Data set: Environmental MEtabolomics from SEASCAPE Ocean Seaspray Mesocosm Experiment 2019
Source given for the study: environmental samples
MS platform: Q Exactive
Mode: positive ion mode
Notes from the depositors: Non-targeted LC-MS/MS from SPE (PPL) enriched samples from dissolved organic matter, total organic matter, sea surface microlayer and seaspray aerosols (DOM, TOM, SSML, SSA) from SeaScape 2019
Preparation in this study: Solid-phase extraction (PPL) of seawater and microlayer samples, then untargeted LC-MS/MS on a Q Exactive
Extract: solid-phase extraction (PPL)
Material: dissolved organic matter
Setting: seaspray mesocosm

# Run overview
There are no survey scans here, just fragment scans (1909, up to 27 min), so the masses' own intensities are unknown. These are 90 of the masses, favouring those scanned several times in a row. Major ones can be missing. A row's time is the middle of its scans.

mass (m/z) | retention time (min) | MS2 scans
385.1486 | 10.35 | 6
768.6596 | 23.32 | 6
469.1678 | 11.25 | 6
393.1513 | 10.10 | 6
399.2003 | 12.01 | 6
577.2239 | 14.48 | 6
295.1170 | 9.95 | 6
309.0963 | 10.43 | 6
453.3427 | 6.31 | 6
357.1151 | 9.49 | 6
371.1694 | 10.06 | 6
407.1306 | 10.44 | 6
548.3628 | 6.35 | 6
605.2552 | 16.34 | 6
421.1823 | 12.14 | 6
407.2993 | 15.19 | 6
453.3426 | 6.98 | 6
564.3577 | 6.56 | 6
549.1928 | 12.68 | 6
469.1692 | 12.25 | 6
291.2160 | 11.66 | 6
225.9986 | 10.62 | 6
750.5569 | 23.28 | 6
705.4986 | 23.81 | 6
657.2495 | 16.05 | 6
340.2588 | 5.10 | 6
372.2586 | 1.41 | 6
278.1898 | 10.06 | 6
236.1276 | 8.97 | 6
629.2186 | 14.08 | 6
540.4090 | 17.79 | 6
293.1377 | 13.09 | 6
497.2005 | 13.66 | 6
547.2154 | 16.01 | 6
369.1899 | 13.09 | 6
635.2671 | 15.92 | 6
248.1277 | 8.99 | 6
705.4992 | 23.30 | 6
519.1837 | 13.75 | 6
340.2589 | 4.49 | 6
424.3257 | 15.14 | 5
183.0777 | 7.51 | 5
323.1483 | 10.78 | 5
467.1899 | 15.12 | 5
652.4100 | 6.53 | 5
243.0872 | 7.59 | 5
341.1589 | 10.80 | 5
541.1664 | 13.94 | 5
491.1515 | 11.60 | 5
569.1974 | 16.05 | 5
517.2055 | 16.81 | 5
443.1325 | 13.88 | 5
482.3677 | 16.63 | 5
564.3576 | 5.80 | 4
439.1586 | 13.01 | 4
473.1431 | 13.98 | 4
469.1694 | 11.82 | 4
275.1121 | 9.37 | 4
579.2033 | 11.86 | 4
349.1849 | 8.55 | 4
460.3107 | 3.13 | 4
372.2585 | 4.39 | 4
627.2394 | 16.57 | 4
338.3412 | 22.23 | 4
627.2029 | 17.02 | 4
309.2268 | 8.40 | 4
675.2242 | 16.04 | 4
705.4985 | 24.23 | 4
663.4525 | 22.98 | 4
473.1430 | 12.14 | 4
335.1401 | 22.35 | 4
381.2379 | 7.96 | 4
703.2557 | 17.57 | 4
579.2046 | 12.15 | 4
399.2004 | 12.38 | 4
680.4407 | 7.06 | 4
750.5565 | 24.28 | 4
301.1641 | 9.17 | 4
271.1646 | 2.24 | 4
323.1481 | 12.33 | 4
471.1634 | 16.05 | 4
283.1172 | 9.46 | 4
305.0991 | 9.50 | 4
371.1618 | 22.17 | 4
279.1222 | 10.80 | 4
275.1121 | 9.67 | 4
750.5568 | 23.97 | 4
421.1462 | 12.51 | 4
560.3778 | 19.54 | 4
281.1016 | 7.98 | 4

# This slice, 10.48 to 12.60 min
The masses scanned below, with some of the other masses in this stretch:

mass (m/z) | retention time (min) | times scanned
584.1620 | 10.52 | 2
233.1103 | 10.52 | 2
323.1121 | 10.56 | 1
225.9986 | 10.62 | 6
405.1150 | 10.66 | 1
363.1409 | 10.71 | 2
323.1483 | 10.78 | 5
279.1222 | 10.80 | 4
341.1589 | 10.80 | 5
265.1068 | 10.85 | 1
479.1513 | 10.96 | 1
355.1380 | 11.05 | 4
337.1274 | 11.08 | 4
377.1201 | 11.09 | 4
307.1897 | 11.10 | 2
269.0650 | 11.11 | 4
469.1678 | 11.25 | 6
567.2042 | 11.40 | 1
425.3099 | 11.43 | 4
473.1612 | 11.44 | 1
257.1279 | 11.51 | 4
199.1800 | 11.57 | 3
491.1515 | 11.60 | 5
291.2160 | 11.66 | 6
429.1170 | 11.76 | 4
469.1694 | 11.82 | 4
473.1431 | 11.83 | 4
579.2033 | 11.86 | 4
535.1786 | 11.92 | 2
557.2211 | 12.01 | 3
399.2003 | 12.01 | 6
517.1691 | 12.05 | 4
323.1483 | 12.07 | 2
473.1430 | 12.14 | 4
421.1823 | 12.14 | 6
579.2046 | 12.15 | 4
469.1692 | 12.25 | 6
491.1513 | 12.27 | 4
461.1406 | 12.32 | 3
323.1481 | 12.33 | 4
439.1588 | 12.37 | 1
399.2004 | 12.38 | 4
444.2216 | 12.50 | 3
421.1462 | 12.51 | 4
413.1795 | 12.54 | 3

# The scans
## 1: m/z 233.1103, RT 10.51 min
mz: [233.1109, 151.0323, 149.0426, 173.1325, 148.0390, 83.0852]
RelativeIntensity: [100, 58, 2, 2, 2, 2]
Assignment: [M+H]+ of C13H16N2S; a weak lead is N-Cyclohexyl-1,3-benzothiazol-2-amine, c1ccc2sc(NC3CCCCC3)nc2c1 or something close to it. A better scan would help confirm this.
Peak assignments:
m/z 151.0323 C7H7N2S+ (C6H10 lost)
m/z 233.1109 C13H17N2S+ (precursor)
Possible structures for C13H16N2S [M+H]+ (probability):
0.31 N-Cyclohexyl-1,3-benzothiazol-2-amine, c1ccc2sc(NC3CCCCC3)nc2c1
0.03 3-cyclohexyl-1H-benzimidazole-2-thione, S=c1[nH]c2ccccc2n1C1CCCCC1
0.66 other

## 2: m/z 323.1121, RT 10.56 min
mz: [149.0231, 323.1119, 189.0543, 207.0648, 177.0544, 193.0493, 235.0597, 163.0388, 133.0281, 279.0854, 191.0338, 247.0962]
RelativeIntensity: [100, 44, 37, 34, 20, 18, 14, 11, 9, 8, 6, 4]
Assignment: Ion formula C16H19O7+; adduct and structure open.
Peak assignments:
m/z 133.0281 C8H5O2+
m/z 149.0231 C8H5O3+
m/z 163.0388 C9H7O3+
m/z 177.0544 C10H9O3+
m/z 189.0543 C11H9O3+
m/z 191.0338 C10H7O4+
m/z 193.0493 C10H9O4+
m/z 207.0648 C11H11O4+
m/z 235.0597 C12H11O5+ (C4H8O2 lost)
m/z 279.0854 C14H15O6+ (C2H4O lost)
m/z 323.1119 C16H19O7+ (precursor)

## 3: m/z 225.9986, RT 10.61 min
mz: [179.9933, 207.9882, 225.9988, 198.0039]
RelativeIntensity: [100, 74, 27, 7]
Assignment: [M+H]+ of C9H7NO2S2, probably 2-(1,3-benzothiazol-2-ylsulfanyl)acetic acid, O=C(O)CSc1nc2ccccc2s1. Likely class: Benzothiazoles.
Peak assignments:
m/z 179.9933 C8H6NS2+ (CH2O2 lost)
m/z 198.0039 C8H8NOS2+ (CO lost)
m/z 207.9882 C9H6NOS2+ (H2O lost)
m/z 225.9988 C9H8NO2S2+ (precursor)
Possible structures for C9H7NO2S2 [M+H]+ (probability):
0.79 2-(1,3-benzothiazol-2-ylsulfanyl)acetic acid, O=C(O)CSc1nc2ccccc2s1
0.21 other

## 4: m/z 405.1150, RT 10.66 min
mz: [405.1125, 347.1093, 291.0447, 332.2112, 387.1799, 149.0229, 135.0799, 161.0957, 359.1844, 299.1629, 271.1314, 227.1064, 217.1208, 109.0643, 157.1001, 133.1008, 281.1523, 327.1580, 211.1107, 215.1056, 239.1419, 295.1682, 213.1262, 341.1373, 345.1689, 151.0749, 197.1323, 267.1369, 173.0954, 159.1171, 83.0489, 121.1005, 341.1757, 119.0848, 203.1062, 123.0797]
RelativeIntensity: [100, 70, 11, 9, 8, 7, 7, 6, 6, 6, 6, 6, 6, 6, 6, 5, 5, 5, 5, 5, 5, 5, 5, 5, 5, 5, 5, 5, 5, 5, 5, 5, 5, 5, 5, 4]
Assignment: Tentative composition C18H22NaO9+. A better scan would help confirm this.
Peak assignments:
m/z 83.0489 C5H7O+
m/z 109.0643 C7H9O+
m/z 119.0848 C9H11+
m/z 121.1005 C9H13+
m/z 123.0797 C8H11O+
m/z 133.1008 C10H13+
m/z 135.0799 C9H11O+
m/z 149.0229 C8H5O3+
m/z 151.0749 C9H11O2+
m/z 157.1001 C12H13+
m/z 159.1171 C12H15+
m/z 161.0957 C11H13O+
m/z 173.0954 C12H13O+
m/z 197.1323 C15H17+
m/z 203.1062 C13H15O2+
m/z 211.1107 C15H15O+
m/z 213.1262 C15H17O+
m/z 215.1056 C14H15O2+
m/z 217.1208 C14H17O2+
m/z 227.1064 C15H15O2+
m/z 347.1093 C16H20NaO7+ (C2H2O2 lost)
m/z 405.1125 C18H22NaO9+ (precursor)

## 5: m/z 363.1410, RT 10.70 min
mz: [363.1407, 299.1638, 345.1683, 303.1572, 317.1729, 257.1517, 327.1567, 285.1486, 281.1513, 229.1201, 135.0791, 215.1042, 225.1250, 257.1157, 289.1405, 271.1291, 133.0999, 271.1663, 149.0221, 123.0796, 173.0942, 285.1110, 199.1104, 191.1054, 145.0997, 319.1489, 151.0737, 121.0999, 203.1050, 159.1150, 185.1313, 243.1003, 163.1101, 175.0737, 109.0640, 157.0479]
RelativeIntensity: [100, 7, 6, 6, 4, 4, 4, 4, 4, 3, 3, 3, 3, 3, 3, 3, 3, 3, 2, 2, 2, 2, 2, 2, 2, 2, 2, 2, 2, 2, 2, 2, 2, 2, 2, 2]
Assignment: C17H24NaO7+; most likely C17H24O7 as [M+Na]+. No structure assigned. Another ion of the same compound would help confirm this.
Peak assignments:
m/z 109.0640 C7H9O+
m/z 121.0999 C9H13+
m/z 123.0796 C8H11O+
m/z 133.0999 C10H13+
m/z 135.0791 C9H11O+
m/z 145.0997 C11H13+
m/z 149.0221 C8H5O3+
m/z 185.1313 C14H17+
m/z 191.1054 C12H15O2+
m/z 199.1104 C14H15O+
m/z 215.1042 C12H16NaO2+
m/z 225.1250 C14H18NaO+
m/z 229.1201 C13H18NaO2+
m/z 243.1003 C15H15O3+
m/z 257.1157 C16H17O3+
m/z 271.1291 C15H20NaO3+ (C2H4O4 lost)
m/z 285.1110 C17H17O4+
m/z 289.1405 C15H22NaO4+ (C2H2O3 lost)
m/z 363.1407 C17H24NaO7+ (precursor)

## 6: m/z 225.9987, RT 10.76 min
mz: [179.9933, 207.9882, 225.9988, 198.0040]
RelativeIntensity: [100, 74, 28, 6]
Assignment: [M+H]+ of C9H7NO2S2, probably 2-(1,3-benzothiazol-2-ylsulfanyl)acetic acid, O=C(O)CSc1nc2ccccc2s1. Likely class: Benzothiazoles.
Peak assignments:
m/z 179.9933 C8H6NS2+ (CH2O2 lost)
m/z 198.0040 C8H8NOS2+ (CO lost)
m/z 207.9882 C9H6NOS2+ (H2O lost)
m/z 225.9988 C9H8NO2S2+ (precursor)
Possible structures for C9H7NO2S2 [M+H]+ (probability):
0.79 2-(1,3-benzothiazol-2-ylsulfanyl)acetic acid, O=C(O)CSc1nc2ccccc2s1
0.21 other

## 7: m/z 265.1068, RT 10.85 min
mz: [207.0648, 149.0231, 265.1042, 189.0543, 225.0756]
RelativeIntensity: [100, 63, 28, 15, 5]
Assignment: C14H17O5+; most likely C14H16O5 as [M+H]+. No structure assigned.
Peak assignments:
m/z 149.0231 C8H5O3+
m/z 189.0543 C11H9O3+ (C3H8O2 lost)
m/z 207.0648 C11H11O4+ (C3H6O lost)
m/z 225.0756 C11H13O5+ (C3H4 lost)
m/z 265.1042 C14H17O5+ (precursor)

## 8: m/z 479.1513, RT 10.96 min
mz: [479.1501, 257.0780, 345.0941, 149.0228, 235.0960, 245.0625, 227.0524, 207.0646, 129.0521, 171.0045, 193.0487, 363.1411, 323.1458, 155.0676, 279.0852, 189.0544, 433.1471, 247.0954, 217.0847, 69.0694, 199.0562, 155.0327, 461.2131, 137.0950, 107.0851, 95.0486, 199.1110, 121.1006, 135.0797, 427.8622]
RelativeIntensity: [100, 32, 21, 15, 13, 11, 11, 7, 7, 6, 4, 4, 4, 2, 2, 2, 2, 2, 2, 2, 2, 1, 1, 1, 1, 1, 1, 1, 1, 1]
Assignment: C21H28NaO11+; most likely C21H28O11 as [M+Na]+. No structure assigned.
Peak assignments:
m/z 69.0694 C5H9+
m/z 95.0486 C6H7O+
m/z 107.0851 C8H11+
m/z 129.0521 C4H10NaO3+
m/z 137.0950 C9H13O+
m/z 149.0228 C8H5O3+
m/z 155.0327 C7H7O4+
m/z 155.0676 C6H12NaO3+
m/z 189.0544 C11H9O3+
m/z 193.0487 C10H9O4+
m/z 199.0562 C7H12NaO5+
m/z 199.1110 C14H15O+
m/z 207.0646 C11H11O4+
m/z 217.0847 C13H13O3+
m/z 227.0524 C8H12NaO6+
m/z 235.0960 C13H15O4+
m/z 245.0625 C8H14NaO7+
m/z 247.0954 C14H15O4+
m/z 257.0780 C13H14NaO4+
m/z 279.0852 C14H15O6+
m/z 323.1458 C15H24NaO6+
m/z 345.0941 C16H18NaO7+
m/z 363.1411 C17H24NaO7+
m/z 479.1501 C21H28NaO11+ (precursor)

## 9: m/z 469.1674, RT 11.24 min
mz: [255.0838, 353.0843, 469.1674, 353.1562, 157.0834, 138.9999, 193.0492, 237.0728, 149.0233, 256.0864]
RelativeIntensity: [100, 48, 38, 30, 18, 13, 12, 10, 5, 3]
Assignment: C20H30NaO11+; most likely C20H30O11 as [M+Na]+. No structure assigned.
Peak assignments:
m/z 138.9999 C4H4NaO4+
m/z 149.0233 C8H5O3+
m/z 157.0834 C6H14NaO3+
m/z 193.0492 C10H9O4+
m/z 237.0728 C10H14NaO5+
m/z 255.0838 C10H16NaO6+
m/z 353.0843 C14H18NaO9+
m/z 353.1562 C16H26NaO7+
m/z 469.1674 C20H30NaO11+ (precursor)

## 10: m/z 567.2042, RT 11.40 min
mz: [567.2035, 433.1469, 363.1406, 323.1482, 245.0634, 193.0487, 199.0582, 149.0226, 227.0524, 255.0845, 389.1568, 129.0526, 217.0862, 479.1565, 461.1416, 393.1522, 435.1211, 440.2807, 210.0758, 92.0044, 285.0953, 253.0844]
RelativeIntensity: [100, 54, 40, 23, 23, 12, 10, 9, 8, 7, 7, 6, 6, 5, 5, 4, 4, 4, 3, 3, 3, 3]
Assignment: C25H36NaO13+; most likely C25H36O13 as [M+Na]+. No structure assigned.
Peak assignments:
m/z 129.0526 C4H10NaO3+
m/z 149.0226 C8H5O3+
m/z 193.0487 C10H9O4+
m/z 217.0862 C13H13O3+
m/z 227.0524 C8H12NaO6+
m/z 245.0634 C8H14NaO7+
m/z 253.0844 C16H13O3+
m/z 285.0953 C13H17O7+
m/z 323.1482 C17H23O6+
m/z 363.1406 C17H24NaO7+
m/z 389.1568 C19H26NaO7+
m/z 393.1522 C20H25O8+
m/z 567.2035 C25H36NaO13+ (precursor)

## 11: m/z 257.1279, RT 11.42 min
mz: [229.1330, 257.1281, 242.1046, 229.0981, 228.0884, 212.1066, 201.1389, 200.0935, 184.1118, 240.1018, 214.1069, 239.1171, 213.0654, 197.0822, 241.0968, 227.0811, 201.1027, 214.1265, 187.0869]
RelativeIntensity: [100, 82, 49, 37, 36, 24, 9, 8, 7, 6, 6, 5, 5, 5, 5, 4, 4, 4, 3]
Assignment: Ion formula C15H17N2O2+; adduct and structure open.
Peak assignments:
m/z 184.1118 C13H14N+ (C2H3NO2 lost)
m/z 201.1389 C13H17N2+ (C2O2 lost)
m/z 212.1066 C14H14NO+ (CH3NO lost)
m/z 213.0654 C12H9N2O2+ (C3H8 lost)
m/z 227.0811 C13H11N2O2+ (C2H6 lost)
m/z 228.0884 C13H12N2O2+•
m/z 229.1330 C14H17N2O+ (CO lost)
m/z 239.1171 C15H15N2O+ (H2O lost)
m/z 240.1018 C15H14NO2+ (NH3 lost)
m/z 241.0968 C14H13N2O2+ (CH4 lost)
m/z 242.1046 C14H14N2O2+•
m/z 257.1281 C15H17N2O2+ (precursor)

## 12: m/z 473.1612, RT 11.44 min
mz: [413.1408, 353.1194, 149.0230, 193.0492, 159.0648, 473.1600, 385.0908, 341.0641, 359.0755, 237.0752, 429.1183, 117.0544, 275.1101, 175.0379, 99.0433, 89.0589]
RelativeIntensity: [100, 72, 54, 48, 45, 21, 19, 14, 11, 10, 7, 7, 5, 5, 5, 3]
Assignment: C19H30NaO12+; most likely C19H30O12 as [M+Na]+. No structure assigned.
Peak assignments:
m/z 99.0433 C5H7O2+
m/z 117.0544 C5H9O3+
m/z 149.0230 C8H5O3+
m/z 159.0648 C7H11O4+
m/z 175.0379 C10H7O3+
m/z 193.0492 C10H9O4+
m/z 237.0752 C12H13O5+
m/z 275.1101 C10H20NaO7+
m/z 353.1194 C15H22NaO8+
m/z 413.1408 C17H26NaO10+ (C2H4O2 lost)
m/z 473.1600 C19H30NaO12+ (precursor)
Possible structures for C19H30O12 [M+Na]+ (probability):
0.21 CC(=O)OCC(COC(C)=O)OCC(COC(COC(C)=O)COC(C)=O)OC(C)=O
0.12 CC(=O)OCC(COCC(COC(C)=O)OC(COC(C)=O)COC(C)=O)OC(C)=O
0.03 CC(=O)OCC(COCC(COCC(COC(C)=O)OC(C)=O)OC(C)=O)OC(C)=O (in silico)
0.03 CC(=O)OCC(COCC(COC(C)=O)OC(C)=O)OCC(COC(C)=O)OC(C)=O (in silico)
0.61 other

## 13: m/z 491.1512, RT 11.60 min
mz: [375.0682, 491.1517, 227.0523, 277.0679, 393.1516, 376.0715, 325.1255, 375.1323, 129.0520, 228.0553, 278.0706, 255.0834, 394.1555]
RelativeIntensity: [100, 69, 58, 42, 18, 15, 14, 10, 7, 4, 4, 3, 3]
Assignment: C22H28NaO11+; most likely C22H28O11 as [M+Na]+. No structure assigned.
Peak assignments:
m/z 129.0520 C4H10NaO3+
m/z 227.0523 C8H12NaO6+
m/z 277.0679 C12H14NaO6+
m/z 325.1255 C14H22NaO7+
m/z 375.0682 C16H16NaO9+
m/z 393.1516 C18H26NaO8+ (C4H2O3 lost)
m/z 491.1517 C22H28NaO11+ (precursor)

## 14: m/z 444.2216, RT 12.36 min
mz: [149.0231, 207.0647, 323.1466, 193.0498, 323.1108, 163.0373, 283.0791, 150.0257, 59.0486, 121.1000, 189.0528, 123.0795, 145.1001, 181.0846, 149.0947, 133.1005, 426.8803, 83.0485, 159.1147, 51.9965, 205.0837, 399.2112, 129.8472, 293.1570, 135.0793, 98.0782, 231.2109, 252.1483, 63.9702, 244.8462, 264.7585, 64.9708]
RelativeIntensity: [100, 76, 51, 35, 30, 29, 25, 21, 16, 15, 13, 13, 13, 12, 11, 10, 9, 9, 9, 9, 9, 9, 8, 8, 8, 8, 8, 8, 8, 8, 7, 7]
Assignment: Tentative composition C21H34NO9+.
Peak assignments:
m/z 59.0486 C3H7O+
m/z 83.0485 C5H7O+
m/z 121.1000 C9H13+
m/z 123.0795 C8H11O+
m/z 133.1005 C10H13+
m/z 135.0793 C9H11O+
m/z 145.1001 C11H13+
m/z 149.0231 C8H5O3+
m/z 149.0947 C10H13O+
m/z 181.0846 C10H13O3+
m/z 193.0498 C10H9O4+
m/z 207.0647 C11H11O4+
m/z 231.2109 C17H27+

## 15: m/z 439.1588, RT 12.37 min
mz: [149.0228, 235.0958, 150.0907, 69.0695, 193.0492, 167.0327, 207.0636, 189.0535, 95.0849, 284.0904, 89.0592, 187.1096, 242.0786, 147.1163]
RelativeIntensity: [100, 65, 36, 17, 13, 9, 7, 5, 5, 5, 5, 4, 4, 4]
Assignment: Tentative composition C21H27O10+.
Peak assignments:
m/z 69.0695 C5H9+
m/z 89.0592 C4H9O2+
m/z 95.0849 C7H11+
m/z 149.0228 C8H5O3+
m/z 167.0327 C8H7O4+
m/z 189.0535 C11H9O3+
m/z 193.0492 C10H9O4+
m/z 207.0636 C11H11O4+
m/z 235.0958 C13H15O4+

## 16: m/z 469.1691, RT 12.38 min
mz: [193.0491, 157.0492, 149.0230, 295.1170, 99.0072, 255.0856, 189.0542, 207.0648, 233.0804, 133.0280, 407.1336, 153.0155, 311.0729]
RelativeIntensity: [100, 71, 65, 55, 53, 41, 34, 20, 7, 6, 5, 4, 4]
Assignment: C22H29O11+; most likely C22H28O11 as [M+H]+. No structure assigned.
Peak assignments:
m/z 99.0072 C4H3O3+
m/z 133.0280 C8H5O2+
m/z 149.0230 C8H5O3+
m/z 157.0492 C7H9O4+
m/z 189.0542 C11H9O3+
m/z 193.0491 C10H9O4+
m/z 207.0648 C11H11O4+
m/z 233.0804 C13H13O4+
m/z 255.0856 C12H15O6+
m/z 295.1170 C15H19O6+
m/z 407.1336 C20H23O9+ (C2H6O2 lost)

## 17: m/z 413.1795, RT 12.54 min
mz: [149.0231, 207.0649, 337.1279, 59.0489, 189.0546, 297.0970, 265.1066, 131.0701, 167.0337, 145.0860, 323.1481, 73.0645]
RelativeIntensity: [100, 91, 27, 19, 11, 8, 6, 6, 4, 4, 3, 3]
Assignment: C20H29O9+; most likely C20H28O9 as [M+H]+. No structure assigned.
Peak assignments:
m/z 59.0489 C3H7O+
m/z 131.0701 C6H11O3+
m/z 149.0231 C8H5O3+
m/z 167.0337 C8H7O4+
m/z 189.0546 C11H9O3+
m/z 207.0649 C11H11O4+
m/z 265.1066 C14H17O5+
m/z 337.1279 C17H21O7+ (C3H8O2 lost)

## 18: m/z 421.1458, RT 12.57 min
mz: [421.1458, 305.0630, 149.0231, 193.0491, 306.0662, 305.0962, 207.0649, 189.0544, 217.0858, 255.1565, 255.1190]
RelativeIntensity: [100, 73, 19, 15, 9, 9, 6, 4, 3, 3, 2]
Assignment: C19H26NaO9+; most likely C19H26O9 as [M+Na]+. No structure assigned.
Peak assignments:
m/z 149.0231 C8H5O3+
m/z 189.0544 C11H9O3+
m/z 193.0491 C10H9O4+
m/z 207.0649 C11H11O4+
m/z 305.0630 C13H14NaO7+
m/z 421.1458 C19H26NaO9+ (precursor)

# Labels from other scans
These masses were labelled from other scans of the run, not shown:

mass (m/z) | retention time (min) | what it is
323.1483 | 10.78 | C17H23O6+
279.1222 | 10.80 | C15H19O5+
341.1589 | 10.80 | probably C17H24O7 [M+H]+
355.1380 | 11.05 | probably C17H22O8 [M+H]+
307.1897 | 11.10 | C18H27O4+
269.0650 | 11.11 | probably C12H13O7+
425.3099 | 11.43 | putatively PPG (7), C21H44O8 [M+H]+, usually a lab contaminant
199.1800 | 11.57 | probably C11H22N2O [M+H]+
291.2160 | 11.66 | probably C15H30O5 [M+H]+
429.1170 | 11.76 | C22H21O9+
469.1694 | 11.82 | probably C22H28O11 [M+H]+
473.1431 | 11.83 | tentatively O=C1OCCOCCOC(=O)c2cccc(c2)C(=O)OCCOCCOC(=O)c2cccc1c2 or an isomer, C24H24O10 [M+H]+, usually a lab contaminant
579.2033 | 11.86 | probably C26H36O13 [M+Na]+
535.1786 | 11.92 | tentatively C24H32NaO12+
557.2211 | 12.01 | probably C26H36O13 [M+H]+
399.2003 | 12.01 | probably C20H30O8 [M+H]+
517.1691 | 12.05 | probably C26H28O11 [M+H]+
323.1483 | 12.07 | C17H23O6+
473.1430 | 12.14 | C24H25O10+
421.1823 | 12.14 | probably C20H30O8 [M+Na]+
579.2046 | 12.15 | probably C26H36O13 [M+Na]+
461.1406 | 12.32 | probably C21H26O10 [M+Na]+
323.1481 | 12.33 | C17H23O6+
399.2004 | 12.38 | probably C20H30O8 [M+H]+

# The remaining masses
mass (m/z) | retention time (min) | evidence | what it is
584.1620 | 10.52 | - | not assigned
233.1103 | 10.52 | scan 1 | tentatively N-Cyclohexyl-1,3-benzothiazol-2-amine or an isomer, C13H16N2S [M+H]+, usually a lab contaminant
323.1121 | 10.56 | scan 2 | C16H19O7+
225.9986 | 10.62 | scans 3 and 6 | likely 2-(1,3-benzothiazol-2-ylsulfanyl)acetic acid, C9H7NO2S2 [M+H]+, usually a lab contaminant
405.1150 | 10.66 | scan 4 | tentatively C18H22NaO9+
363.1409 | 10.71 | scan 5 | probably C17H24O7 [M+Na]+
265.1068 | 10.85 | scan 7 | probably C14H16O5 [M+H]+
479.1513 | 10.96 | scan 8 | probably C21H28O11 [M+Na]+
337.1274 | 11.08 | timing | probably [M+H-H2O]+ of the molecule that gives 355.1380 (C17H22O8)
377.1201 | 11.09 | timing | probably [M+Na]+ of the molecule that gives 355.1380 (C17H22O8)
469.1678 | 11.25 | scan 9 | probably C20H30O11 [M+Na]+
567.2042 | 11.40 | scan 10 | probably C25H36O13 [M+Na]+
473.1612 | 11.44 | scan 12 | probably C19H30O12 [M+Na]+
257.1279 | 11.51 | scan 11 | C15H17N2O2+
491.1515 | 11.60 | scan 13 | probably C22H28O11 [M+Na]+
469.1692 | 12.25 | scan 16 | probably C22H28O11 [M+H]+
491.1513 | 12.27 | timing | probably [M+Na]+ of the molecule that gives 469.1692 (C22H28O11)
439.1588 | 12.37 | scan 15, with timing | probably [M+H]+ of the molecule that gives 461.1406 (C21H26O10)
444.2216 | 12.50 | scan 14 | tentatively C21H34NO9+
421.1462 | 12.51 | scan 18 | probably C19H26O9 [M+Na]+
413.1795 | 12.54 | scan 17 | probably C20H28O9 [M+H]+

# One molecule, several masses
- At 11.05 min, 3 masses probably come from one molecule, C17H22O8: 355.1380 [M+H]+, 377.1201 [M+Na]+ and 337.1274 [M+H-H2O]+.
- At 12.25 min, 2 masses probably come from one molecule, C22H28O11: 469.1692 [M+H]+ and 491.1513 [M+Na]+.
- At 12.32 min, 2 masses probably come from one molecule, C21H26O10: 461.1406 [M+Na]+ and 439.1588 [M+H]+.